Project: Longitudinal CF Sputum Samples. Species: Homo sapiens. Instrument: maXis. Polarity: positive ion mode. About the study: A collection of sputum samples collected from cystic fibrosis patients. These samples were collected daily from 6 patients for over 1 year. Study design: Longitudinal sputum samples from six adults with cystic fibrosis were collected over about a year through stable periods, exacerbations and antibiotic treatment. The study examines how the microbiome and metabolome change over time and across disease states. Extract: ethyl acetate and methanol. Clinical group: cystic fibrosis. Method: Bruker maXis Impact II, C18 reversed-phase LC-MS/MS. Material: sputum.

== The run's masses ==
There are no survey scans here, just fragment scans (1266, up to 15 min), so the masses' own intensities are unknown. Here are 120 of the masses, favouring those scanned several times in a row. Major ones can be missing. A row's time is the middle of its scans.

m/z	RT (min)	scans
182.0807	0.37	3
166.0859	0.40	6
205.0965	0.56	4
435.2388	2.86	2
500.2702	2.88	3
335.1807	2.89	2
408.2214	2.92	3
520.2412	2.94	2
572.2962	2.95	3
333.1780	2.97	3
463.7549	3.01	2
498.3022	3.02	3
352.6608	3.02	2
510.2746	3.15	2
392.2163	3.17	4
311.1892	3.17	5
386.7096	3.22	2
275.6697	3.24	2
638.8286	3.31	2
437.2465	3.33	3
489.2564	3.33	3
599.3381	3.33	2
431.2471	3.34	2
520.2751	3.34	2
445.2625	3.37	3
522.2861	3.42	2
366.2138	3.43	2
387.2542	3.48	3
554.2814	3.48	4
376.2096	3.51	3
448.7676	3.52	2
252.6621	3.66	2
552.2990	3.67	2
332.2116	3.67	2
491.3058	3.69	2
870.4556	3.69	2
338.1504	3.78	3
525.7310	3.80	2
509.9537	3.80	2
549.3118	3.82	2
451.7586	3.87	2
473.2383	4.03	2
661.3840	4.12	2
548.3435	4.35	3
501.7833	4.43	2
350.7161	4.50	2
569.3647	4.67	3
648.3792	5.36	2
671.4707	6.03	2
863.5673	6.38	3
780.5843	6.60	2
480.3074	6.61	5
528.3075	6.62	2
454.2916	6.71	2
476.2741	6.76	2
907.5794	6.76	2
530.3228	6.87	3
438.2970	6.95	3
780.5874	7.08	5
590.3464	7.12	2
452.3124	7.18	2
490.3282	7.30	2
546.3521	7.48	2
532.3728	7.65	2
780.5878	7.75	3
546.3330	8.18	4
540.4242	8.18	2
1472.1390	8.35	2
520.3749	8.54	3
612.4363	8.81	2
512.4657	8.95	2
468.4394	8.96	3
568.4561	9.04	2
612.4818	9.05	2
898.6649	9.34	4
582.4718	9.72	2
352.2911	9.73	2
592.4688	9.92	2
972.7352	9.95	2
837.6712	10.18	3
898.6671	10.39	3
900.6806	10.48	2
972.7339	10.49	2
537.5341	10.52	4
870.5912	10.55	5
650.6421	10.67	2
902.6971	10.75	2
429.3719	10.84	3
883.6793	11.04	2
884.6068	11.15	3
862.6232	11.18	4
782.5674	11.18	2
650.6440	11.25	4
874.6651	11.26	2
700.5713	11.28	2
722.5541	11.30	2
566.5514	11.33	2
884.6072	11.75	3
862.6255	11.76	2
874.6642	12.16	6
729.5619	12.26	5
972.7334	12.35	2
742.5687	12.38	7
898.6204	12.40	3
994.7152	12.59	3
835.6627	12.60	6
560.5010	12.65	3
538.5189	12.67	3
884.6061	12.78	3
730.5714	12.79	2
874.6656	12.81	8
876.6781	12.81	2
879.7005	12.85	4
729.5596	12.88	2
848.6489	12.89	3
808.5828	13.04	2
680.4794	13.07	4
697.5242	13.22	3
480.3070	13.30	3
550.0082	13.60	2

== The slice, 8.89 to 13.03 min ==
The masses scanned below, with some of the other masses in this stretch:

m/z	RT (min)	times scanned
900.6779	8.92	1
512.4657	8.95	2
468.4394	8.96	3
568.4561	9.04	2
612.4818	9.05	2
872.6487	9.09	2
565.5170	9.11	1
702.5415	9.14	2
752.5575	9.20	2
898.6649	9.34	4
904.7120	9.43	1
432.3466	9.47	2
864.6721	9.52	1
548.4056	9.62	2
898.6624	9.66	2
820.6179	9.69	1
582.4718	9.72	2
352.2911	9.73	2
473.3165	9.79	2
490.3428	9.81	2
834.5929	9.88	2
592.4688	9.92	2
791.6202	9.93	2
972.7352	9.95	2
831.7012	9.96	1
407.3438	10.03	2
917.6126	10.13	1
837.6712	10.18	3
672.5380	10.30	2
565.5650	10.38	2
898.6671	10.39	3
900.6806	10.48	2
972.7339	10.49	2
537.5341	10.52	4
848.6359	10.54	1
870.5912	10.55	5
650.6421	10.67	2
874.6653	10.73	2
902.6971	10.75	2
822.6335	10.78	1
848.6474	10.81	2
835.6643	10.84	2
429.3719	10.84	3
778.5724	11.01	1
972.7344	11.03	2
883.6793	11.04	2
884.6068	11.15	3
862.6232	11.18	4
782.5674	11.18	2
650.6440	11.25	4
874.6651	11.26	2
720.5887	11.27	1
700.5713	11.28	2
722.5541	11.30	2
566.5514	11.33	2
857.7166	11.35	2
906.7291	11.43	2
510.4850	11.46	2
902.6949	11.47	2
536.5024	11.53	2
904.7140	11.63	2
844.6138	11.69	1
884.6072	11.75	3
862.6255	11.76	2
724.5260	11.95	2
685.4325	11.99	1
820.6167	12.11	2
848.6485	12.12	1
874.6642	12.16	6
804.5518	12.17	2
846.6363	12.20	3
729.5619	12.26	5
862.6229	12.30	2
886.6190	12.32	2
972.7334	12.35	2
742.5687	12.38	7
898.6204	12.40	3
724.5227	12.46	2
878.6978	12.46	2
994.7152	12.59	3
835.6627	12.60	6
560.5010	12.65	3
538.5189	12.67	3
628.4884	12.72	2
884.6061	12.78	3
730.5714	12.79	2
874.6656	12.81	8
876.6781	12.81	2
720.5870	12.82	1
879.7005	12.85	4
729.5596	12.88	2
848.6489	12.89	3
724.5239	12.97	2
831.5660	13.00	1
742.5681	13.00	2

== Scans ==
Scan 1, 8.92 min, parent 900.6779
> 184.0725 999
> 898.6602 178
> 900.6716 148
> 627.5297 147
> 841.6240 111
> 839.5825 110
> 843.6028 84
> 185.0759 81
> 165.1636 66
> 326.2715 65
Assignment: Tentatively the lipid PC O-46:8 (C54H94NO7P, [M+H]+). This scan alone may not settle the call. (p = 0.70).
Annotated peaks: 165.1636 C12H21+ | 900.6716 C54H95NO7P+ (precursor)

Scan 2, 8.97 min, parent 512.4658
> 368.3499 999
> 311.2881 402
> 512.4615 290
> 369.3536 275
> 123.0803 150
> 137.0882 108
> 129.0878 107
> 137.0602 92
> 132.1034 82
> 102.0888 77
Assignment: Ion formula probably C31H62NO4+. This scan alone may not settle the call.

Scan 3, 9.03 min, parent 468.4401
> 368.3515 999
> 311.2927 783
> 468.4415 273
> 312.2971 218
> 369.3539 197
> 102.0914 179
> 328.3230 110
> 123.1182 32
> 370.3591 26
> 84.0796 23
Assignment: [M+H]+ of C29H57NO3; a weak lead is CCCCCCCCCCCCCCCCCC(=O)OCCN1C(C)(C)CC(O)CC1(C)C or something close to it.

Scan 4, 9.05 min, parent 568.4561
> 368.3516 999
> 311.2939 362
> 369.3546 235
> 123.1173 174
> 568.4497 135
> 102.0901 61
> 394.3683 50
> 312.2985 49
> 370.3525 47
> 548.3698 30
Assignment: Likely formula C33H61NO6 ([M+H]+, ion C33H62NO6+). (p = 0.83).
Annotated peaks: 123.1173 C9H15+ | 311.2939 C20H39O2+ | 368.3516 C23H46NO2+ | 568.4497 C33H62NO6+ (precursor)
Possible structures for C33H61NO6 [M+H]+ (probability): 0.21 CCCCCCCCCCCCCCCCCC(=O)OCCN1C(C)(C)CC(OC(=O)CCC(=O)O)CC1(C)C (in silico) | 0.79 none of these

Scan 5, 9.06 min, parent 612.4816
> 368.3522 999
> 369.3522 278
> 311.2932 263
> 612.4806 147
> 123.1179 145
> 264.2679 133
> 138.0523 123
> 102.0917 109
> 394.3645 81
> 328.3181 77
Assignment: Tentatively the lipid HexCer 29:1;O2 (C35H67NO8, [M+H-H2O]+). (p = 0.51).
Annotated peaks: 102.0917 C5H12NO+ | 264.2679 C18H34N+ | 311.2932 C20H39O2+ | 368.3522 C23H46NO2+ | 612.4806 C35H66NO7+ (precursor)

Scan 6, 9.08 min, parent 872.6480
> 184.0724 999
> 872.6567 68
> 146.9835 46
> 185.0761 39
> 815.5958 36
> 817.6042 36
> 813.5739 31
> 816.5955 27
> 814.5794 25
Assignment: Ion formula probably C52H91NO7P+. This scan alone may not settle the call. (p = 0.72).
Annotated peaks: 146.9835 C4H4O4P+ | 872.6567 C52H91NO7P+ (precursor)

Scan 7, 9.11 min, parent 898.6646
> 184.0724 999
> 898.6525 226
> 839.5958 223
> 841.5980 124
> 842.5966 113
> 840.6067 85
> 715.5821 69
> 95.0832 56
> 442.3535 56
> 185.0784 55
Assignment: Ion formula probably C54H93NO7P+. This scan alone may not settle the call. (p = 0.70).
Annotated peaks: 841.5980 C50H84NO7P+•

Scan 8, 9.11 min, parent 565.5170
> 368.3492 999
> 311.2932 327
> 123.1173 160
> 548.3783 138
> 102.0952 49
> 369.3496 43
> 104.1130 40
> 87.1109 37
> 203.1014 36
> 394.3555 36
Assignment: Ion formula probably C36H69O4+. Some main peaks are unassigned, so the spectrum may be mixed.

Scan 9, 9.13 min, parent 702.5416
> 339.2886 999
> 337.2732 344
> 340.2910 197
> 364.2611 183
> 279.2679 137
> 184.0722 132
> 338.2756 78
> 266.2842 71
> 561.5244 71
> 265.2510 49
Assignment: The ion is C39H77NO7P+. (p = 1.00). Likely class: Glycerophospholipids.
Annotated peaks: 265.2510 C18H33O+ | 266.2842 C18H36N+ | 279.2679 C19H35O+ | 337.2732 C21H37O3+ | 339.2886 C21H39O3+ | 364.2611 C18H39NO4P+ | 561.5244 C37H69O3+

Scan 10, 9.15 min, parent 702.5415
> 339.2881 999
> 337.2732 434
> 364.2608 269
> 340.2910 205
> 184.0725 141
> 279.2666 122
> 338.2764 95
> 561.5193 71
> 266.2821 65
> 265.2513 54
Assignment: The ion is C39H77NO7P+. (p = 1.00).
Annotated peaks: 265.2513 C18H33O+ | 279.2666 C19H35O+ | 337.2732 C21H37O3+ | 339.2881 C21H39O3+ | 364.2608 C18H39NO4P+

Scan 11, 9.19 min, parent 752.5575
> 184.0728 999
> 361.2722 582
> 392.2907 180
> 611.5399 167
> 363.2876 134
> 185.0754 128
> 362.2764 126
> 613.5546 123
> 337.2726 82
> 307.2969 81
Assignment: The ion is C43H79NO7P+. (p = 0.99).
Annotated peaks: 337.2726 C21H37O3+ | 361.2722 C23H37O3+ | 363.2876 C23H39O3+ | 392.2907 C20H43NO4P+ | 611.5399 C41H71O3+ | 613.5546 C41H73O3+

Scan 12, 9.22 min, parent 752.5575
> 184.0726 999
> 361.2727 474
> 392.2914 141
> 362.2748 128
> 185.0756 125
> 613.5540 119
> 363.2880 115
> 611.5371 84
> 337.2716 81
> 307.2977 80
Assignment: The ion is C43H79NO7P+. (p = 0.99). Likely class: Glycerophospholipids.
Annotated peaks: 361.2727 C23H37O3+ | 363.2880 C23H39O3+ | 392.2914 C20H43NO4P+ | 611.5371 C41H71O3+ | 613.5540 C41H73O3+

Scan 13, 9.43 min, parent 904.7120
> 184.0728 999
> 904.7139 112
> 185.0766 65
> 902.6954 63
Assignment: Likely formula C54H98NO7P ([M+H]+, ion C54H99NO7P+). (p = 0.90) Likely class: Glycerophospholipids.

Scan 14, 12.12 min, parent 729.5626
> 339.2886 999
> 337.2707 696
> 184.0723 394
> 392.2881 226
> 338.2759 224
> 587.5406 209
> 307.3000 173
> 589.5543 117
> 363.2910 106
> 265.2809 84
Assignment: Ion formula probably C41H79NO7P+. (p = 0.89) Likely class: Glycerophospholipids. The selected precursor is its M+1 isotope peak.

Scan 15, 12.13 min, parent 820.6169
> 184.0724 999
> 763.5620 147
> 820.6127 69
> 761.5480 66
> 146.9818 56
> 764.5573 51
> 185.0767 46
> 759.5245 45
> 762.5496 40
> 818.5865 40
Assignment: Tentatively the lipid PC O-40:6 (C48H86NO7P, [M+H]+). This scan alone may not settle the call. (p = 0.69).
Annotated peaks: 761.5480 C45H78O7P+ | 763.5620 C45H80O7P+ | 764.5573 C44H79NO7P+ | 820.6127 C48H87NO7P+ (precursor)

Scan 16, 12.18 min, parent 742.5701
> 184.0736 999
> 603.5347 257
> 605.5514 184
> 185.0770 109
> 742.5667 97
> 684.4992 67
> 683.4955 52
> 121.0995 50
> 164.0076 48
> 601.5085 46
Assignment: Likely the lipid PC O-34:3 (C42H80NO7P, [M+H]+). This scan alone may not settle the call. (p = 0.72).
Annotated peaks: 603.5347 C39H71O4+ | 742.5667 C42H81NO7P+ (precursor)

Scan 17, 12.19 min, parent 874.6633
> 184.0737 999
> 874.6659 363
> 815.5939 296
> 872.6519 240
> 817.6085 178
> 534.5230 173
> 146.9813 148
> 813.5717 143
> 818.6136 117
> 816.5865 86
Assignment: Ion formula probably C50H94NNaO7P+. (p = 0.58).
Annotated peaks: 146.9813 C2H5NaO4P+ | 534.5230 C35H68NO2+ | 816.5865 C46H84NNaO7P+ | 818.6136 C47H88NaO7P+• | 874.6659 C50H94NNaO7P+ (precursor)

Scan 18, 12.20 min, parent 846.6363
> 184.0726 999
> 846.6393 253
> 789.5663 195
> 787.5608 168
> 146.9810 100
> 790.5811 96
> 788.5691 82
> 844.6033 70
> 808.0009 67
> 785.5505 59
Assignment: Tentatively the lipid PC O-42:7 (C50H88NO7P, [M+H]+). This scan alone may not settle the call. (p = 0.69).
Annotated peaks: 787.5608 C47H80O7P+ | 789.5663 C46H80NO7P+• | 846.6393 C50H89NO7P+ (precursor)

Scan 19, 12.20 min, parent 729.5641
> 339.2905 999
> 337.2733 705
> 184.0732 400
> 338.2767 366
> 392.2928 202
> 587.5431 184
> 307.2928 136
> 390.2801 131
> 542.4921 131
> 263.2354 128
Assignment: No confident match or formula.

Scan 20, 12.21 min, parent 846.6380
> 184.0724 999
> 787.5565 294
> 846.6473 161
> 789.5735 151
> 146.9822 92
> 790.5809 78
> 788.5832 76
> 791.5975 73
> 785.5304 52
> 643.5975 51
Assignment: Tentatively the lipid PC O-42:7 (C50H88NO7P, [M+H]+). This scan alone may not settle the call. (p = 0.67)

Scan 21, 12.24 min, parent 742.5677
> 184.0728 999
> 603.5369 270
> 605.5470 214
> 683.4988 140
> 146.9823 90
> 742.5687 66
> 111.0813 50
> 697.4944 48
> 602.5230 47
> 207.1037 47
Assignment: Ion formula probably C40H82NNaO7P+. Another ion of the same compound would help confirm this. (p = 0.60).
Annotated peaks: 146.9823 C2H5NaO4P+ | 683.4988 C37H73NaO7P+ | 742.5687 C40H82NNaO7P+ (precursor)

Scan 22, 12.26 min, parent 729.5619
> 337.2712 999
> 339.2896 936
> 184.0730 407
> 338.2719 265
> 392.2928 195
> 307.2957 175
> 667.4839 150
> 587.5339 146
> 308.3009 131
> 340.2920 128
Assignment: Ion formula probably C41H79NO7P+. The selected precursor is its M+1 isotope peak.

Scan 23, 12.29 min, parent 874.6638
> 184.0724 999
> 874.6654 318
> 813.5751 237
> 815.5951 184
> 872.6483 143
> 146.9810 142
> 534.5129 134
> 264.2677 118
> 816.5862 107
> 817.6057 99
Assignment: Likely the lipid PC O-44:7 (C52H92NO7P, [M+H]+). This scan alone may not settle the call. (p = 0.72).
Annotated peaks: 264.2677 C18H34N+ | 534.5129 C39H66+• | 815.5951 C49H84O7P+ | 816.5862 C48H83NO7P+ | 874.6654 C52H93NO7P+ (precursor)

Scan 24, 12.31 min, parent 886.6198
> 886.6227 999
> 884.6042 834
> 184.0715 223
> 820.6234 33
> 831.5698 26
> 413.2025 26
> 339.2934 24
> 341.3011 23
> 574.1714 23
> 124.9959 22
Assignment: The ion is C46H89NNaO13+. Another ion of the same compound would help confirm this.

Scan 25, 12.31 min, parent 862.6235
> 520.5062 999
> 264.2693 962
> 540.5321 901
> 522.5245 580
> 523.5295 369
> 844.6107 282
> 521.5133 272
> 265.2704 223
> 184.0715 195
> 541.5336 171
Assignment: Ion formula probably C46H88NO13+. This spectrum alone may not be enough to confirm it. (p = 0.65).
Annotated peaks: 520.5062 C34H66NO2+ | 522.5245 C34H68NO2+ | 540.5321 C34H70NO3+ | 844.6107 C46H86NO12+

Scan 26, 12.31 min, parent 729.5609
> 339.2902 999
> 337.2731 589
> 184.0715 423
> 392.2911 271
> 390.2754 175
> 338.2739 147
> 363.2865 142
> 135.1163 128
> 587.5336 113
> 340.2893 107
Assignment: Ion formula probably C41H79NO7P+. (p = 0.88) Likely class: Glycerophospholipids. The selected precursor is its M+1 isotope peak.

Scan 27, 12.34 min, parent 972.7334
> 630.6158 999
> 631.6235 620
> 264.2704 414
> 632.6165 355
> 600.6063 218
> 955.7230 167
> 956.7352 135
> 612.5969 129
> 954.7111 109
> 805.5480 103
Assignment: Tentatively the lipid Hex2Cer 42:2;O2 (C54H101NO13, [M+H]+). This scan alone may not settle the call. (p = 0.69).
Annotated peaks: 600.6063 C41H78NO+ | 630.6158 C42H80NO2+

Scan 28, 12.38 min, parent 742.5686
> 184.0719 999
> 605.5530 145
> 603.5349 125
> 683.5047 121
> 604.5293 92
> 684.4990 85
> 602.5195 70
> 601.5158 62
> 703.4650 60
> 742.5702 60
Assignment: Ion formula probably C40H82NNaO7P+. Another ion of the same compound would help confirm this. (p = 0.80).
Annotated peaks: 603.5349 C39H71O4+ | 604.5293 C38H70NO4+ | 742.5702 C40H82NNaO7P+ (precursor)

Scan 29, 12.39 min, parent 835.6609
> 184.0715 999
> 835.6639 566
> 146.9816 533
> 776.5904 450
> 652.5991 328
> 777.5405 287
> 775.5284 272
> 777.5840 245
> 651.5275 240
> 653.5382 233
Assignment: The ion is C47H93N2NaO6P+. (p = 0.93). Likely class: Sphingolipids.
Annotated peaks: 146.9816 C2H5NaO4P+ | 653.5382 C38H74N2O4P+ | 776.5904 C44H84NNaO6P+ | 777.5840 C43H83N2NaO6P+ | 835.6639 C47H93N2NaO6P+ (precursor)

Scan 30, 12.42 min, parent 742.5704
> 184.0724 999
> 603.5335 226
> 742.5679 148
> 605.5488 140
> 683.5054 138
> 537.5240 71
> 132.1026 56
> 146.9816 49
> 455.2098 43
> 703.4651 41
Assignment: Likely the lipid PC O-34:3 (C42H80NO7P, [M+H]+). (p = 0.74).
Annotated peaks: 537.5240 C35H69O3+ | 603.5335 C39H71O4+ | 605.5488 C39H73O4+ | 742.5679 C42H81NO7P+ (precursor)

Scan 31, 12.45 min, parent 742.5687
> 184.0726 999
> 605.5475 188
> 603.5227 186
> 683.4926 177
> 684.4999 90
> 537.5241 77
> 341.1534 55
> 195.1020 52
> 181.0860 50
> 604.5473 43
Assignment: Ion formula probably C40H82NNaO7P+. Another ion of the same compound would help confirm this. (p = 0.65).
Annotated peaks: 181.0860 C10H13O3+ | 195.1020 C11H15O3+ | 537.5241 C35H69O3+

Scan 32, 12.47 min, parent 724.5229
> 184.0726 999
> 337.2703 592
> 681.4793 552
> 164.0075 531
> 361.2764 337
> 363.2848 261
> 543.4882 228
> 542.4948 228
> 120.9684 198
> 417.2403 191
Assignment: Ion formula probably C39H76NNaO7P+. (p = 0.58). Likely class: Glycerophospholipids.
Annotated peaks: 120.9684 C2H2O4P+ | 164.0075 C2H8NNaO4P+ | 337.2703 C19H38NaO3+ | 361.2764 C26H35N+• | 417.2403 C21H38O6P+ | 681.4793 C37H71NaO7P+

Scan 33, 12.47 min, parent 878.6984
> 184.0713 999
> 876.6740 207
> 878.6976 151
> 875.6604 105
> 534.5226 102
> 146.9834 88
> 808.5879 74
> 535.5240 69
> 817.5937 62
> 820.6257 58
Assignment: Ion formula probably C52H97NO7P+.

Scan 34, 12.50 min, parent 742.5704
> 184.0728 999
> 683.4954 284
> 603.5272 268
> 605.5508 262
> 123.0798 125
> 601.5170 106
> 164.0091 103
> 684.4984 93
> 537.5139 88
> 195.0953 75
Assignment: Likely the lipid PC O-34:3 (C42H80NO7P, [M+H]+). (p = 0.73).
Annotated peaks: 123.0798 C8H11O+ | 601.5170 C39H69O4+ | 605.5508 C39H73O4+

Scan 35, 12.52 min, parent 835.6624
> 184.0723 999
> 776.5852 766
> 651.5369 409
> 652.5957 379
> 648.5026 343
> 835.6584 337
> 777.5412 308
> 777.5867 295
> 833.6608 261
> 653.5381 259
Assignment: The ion is C47H93N2NaO6P+. This scan alone may not settle the call.

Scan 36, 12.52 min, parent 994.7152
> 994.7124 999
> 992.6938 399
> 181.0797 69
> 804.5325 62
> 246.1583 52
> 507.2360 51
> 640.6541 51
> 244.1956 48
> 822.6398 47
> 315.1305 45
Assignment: Ion formula probably C54H101NNaO13+. Another ion of the same compound would help confirm this.

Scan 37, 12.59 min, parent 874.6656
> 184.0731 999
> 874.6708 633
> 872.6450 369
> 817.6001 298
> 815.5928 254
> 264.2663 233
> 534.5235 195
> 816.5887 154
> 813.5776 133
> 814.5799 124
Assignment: Likely the lipid PC O-44:7 (C52H92NO7P, [M+H]+). (p = 0.74).
Annotated peaks: 534.5235 C35H68NO2+ | 815.5928 C49H84O7P+ | 816.5887 C48H83NO7P+ | 874.6708 C52H93NO7P+ (precursor)

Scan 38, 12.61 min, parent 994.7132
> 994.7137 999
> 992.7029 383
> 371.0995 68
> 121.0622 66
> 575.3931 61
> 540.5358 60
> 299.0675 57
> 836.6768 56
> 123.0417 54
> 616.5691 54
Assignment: The ion is C54H101NNaO13+. Another ion of the same compound would help confirm this.

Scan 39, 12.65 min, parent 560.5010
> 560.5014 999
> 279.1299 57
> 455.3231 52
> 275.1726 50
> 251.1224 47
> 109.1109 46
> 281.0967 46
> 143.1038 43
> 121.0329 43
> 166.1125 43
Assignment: The ion is C34H67NNaO3+. Another ion of the same compound would help confirm this.

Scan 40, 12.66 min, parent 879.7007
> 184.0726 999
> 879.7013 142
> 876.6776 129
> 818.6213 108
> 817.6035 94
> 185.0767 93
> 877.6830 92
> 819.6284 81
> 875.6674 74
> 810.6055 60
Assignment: Likely the lipid PC O-44:5 (C52H96NO7P, [M+H]+). The selected precursor is its M+1 isotope peak. (p = 0.77)

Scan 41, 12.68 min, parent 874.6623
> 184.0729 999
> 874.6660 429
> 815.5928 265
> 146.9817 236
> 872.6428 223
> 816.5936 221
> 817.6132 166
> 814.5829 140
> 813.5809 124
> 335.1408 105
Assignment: Ion formula probably C52H93NO7P+. This scan alone may not settle the call. (p = 0.73).
Annotated peaks: 335.1408 C18H24O4P+ | 814.5829 C49H83O7P+• | 815.5928 C49H84O7P+ | 874.6660 C52H93NO7P+ (precursor)

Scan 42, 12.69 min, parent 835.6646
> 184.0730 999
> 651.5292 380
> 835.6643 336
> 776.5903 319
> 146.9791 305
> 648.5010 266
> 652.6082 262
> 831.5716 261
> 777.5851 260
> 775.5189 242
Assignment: Ion formula probably C49H92N2O6P+. This scan alone may not settle the call.

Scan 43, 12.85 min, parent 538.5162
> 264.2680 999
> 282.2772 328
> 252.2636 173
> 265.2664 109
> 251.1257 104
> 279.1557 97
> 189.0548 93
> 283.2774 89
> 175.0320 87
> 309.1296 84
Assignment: Fragments are those of a ceramide. Mass fits Cer 18:1;O2/16:0, C34H67NO3, as [M+H]+.
Annotated peaks: 264.2680 C18H34N+

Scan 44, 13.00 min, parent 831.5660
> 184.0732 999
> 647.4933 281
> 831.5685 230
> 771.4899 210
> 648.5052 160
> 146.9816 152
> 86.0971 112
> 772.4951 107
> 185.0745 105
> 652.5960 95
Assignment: Ion formula probably C46H82NNaO8P+. The selected precursor is its M+1 isotope peak. (p = 0.72)

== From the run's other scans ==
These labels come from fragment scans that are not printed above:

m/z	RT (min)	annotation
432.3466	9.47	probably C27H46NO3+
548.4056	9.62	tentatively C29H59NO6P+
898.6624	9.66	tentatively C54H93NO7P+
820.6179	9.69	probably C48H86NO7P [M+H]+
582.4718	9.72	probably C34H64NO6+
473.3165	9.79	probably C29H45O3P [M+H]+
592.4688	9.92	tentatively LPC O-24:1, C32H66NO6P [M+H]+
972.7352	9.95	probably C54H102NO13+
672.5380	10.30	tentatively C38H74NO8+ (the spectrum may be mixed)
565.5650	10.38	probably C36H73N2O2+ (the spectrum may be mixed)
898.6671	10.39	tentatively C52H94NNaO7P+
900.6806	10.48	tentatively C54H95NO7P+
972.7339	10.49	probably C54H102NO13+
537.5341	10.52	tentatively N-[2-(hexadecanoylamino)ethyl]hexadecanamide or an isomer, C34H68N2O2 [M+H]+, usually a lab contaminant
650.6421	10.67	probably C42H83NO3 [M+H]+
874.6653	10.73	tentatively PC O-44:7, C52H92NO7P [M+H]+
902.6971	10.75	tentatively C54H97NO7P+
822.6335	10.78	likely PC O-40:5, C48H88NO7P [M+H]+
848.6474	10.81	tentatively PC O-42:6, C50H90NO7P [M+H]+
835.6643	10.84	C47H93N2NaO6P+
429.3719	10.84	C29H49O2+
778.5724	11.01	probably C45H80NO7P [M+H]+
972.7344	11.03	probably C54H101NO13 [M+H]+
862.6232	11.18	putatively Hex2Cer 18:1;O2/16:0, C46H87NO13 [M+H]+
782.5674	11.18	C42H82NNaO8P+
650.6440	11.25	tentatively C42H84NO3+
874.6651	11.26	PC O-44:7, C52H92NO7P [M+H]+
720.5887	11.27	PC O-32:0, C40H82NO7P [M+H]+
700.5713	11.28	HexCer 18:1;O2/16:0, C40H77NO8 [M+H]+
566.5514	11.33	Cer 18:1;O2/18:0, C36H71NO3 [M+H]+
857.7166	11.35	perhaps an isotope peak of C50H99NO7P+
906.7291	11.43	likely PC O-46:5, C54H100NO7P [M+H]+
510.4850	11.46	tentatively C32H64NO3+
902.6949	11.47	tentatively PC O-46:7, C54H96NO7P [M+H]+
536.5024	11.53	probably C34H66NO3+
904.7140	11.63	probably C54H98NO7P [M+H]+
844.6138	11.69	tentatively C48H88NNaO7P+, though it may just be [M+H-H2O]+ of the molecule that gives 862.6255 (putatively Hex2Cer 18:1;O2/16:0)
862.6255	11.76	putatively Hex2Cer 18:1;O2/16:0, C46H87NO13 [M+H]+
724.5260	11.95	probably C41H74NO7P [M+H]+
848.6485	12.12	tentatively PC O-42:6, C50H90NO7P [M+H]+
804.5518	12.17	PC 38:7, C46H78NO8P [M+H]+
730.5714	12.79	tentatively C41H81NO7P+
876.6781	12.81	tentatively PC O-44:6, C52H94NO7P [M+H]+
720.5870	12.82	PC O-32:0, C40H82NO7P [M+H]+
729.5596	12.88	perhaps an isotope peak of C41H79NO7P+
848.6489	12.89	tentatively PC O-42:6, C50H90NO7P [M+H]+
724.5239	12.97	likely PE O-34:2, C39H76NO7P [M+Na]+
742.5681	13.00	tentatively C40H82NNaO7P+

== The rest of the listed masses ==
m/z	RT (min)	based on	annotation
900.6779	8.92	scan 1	tentatively PC O-46:8, C54H94NO7P [M+H]+
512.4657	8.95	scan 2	tentatively C31H62NO4+
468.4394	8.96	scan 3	tentatively CCCCCCCCCCCCCCCCCC(=O)OCCN1C(C)(C)CC(O)CC1(C)C or an isomer, C29H57NO3 [M+H]+, usually a lab contaminant
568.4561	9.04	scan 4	probably C33H61NO6 [M+H]+
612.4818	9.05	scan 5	tentatively HexCer 29:1;O2, C35H67NO8 [M+H-H2O]+
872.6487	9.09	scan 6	tentatively C52H91NO7P+
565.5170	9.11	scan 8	tentatively C36H69O4+ (the spectrum may be mixed)
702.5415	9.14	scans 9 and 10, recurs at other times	C39H77NO7P+ (perhaps background, or a peak's tail)
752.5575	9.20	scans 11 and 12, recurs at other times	C43H79NO7P+ (perhaps background, or a peak's tail)
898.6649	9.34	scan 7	tentatively C54H93NO7P+
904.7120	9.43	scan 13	probably C54H98NO7P [M+H]+
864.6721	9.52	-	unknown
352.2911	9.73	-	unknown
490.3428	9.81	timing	probably [M+NH4]+ of the molecule that gives 473.3165 (C29H45O3P)
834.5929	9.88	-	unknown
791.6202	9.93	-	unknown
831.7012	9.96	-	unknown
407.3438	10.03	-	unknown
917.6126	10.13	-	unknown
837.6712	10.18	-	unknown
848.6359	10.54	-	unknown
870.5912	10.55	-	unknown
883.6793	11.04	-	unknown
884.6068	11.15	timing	probably [M+Na]+ of the molecule that gives 862.6232 (putatively Hex2Cer 18:1;O2/16:0)
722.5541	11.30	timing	probably [M+Na]+ of the molecule that gives 700.5713 (HexCer 18:1;O2/16:0)
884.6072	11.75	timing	probably [M+Na]+ of the molecule that gives 862.6255 (putatively Hex2Cer 18:1;O2/16:0)
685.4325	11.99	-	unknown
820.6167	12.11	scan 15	tentatively PC O-40:6, C48H86NO7P [M+H]+
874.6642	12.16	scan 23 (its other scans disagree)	likely PC O-44:7, C52H92NO7P [M+H]+
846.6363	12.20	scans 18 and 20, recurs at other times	tentatively PC O-42:7, C50H88NO7P [M+H]+ (perhaps background, or a peak's tail)
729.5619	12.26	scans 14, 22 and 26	perhaps an isotope peak of C41H79NO7P+
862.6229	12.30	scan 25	tentatively C46H88NO13+
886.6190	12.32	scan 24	probably C46H89NNaO13+
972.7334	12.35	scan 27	tentatively Hex2Cer 42:2;O2, C54H101NO13 [M+H]+
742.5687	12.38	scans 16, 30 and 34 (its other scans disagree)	likely PC O-34:3, C42H80NO7P [M+H]+
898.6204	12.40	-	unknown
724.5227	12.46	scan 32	tentatively C39H76NNaO7P+
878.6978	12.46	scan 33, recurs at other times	tentatively C52H97NO7P+ (perhaps background, or a peak's tail)
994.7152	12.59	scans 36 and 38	tentatively C54H101NNaO13+
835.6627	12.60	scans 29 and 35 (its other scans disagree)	C47H93N2NaO6P+
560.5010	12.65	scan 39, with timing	probably [M+Na]+ of the molecule that gives 538.5189 (Cer 18:1;O2/16:0)
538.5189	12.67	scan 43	Cer 18:1;O2/16:0, C34H67NO3 [M+H]+
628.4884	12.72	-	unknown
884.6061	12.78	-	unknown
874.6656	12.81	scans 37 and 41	likely PC O-44:7, C52H92NO7P [M+H]+
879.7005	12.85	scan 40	perhaps an isotope peak of C52H97NO7P+
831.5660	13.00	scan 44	perhaps an isotope peak of C46H82NNaO8P+

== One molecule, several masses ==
- At 9.79 min, 2 masses probably come from one molecule, C29H45O3P: 473.3165 [M+H]+ and 490.3428 [M+NH4]+.
- At 11.18 min, 2 masses probably come from one molecule, putatively Hex2Cer 18:1;O2/16:0 (C46H87NO13): 862.6232 [M+H]+ and 884.6068 [M+Na]+.
- At 11.28 min, 2 masses probably come from one molecule, HexCer 18:1;O2/16:0 (C40H77NO8): 700.5713 [M+H]+ and 722.5541 [M+Na]+.
- At 11.76 min, 2 masses probably come from one molecule, putatively Hex2Cer 18:1;O2/16:0 (C46H87NO13): 862.6255 [M+H]+ and 884.6072 [M+Na]+.
- At 12.67 min, 2 masses probably come from one molecule, Cer 18:1;O2/16:0 (C34H67NO3): 538.5189 [M+H]+ and 560.5010 [M+Na]+.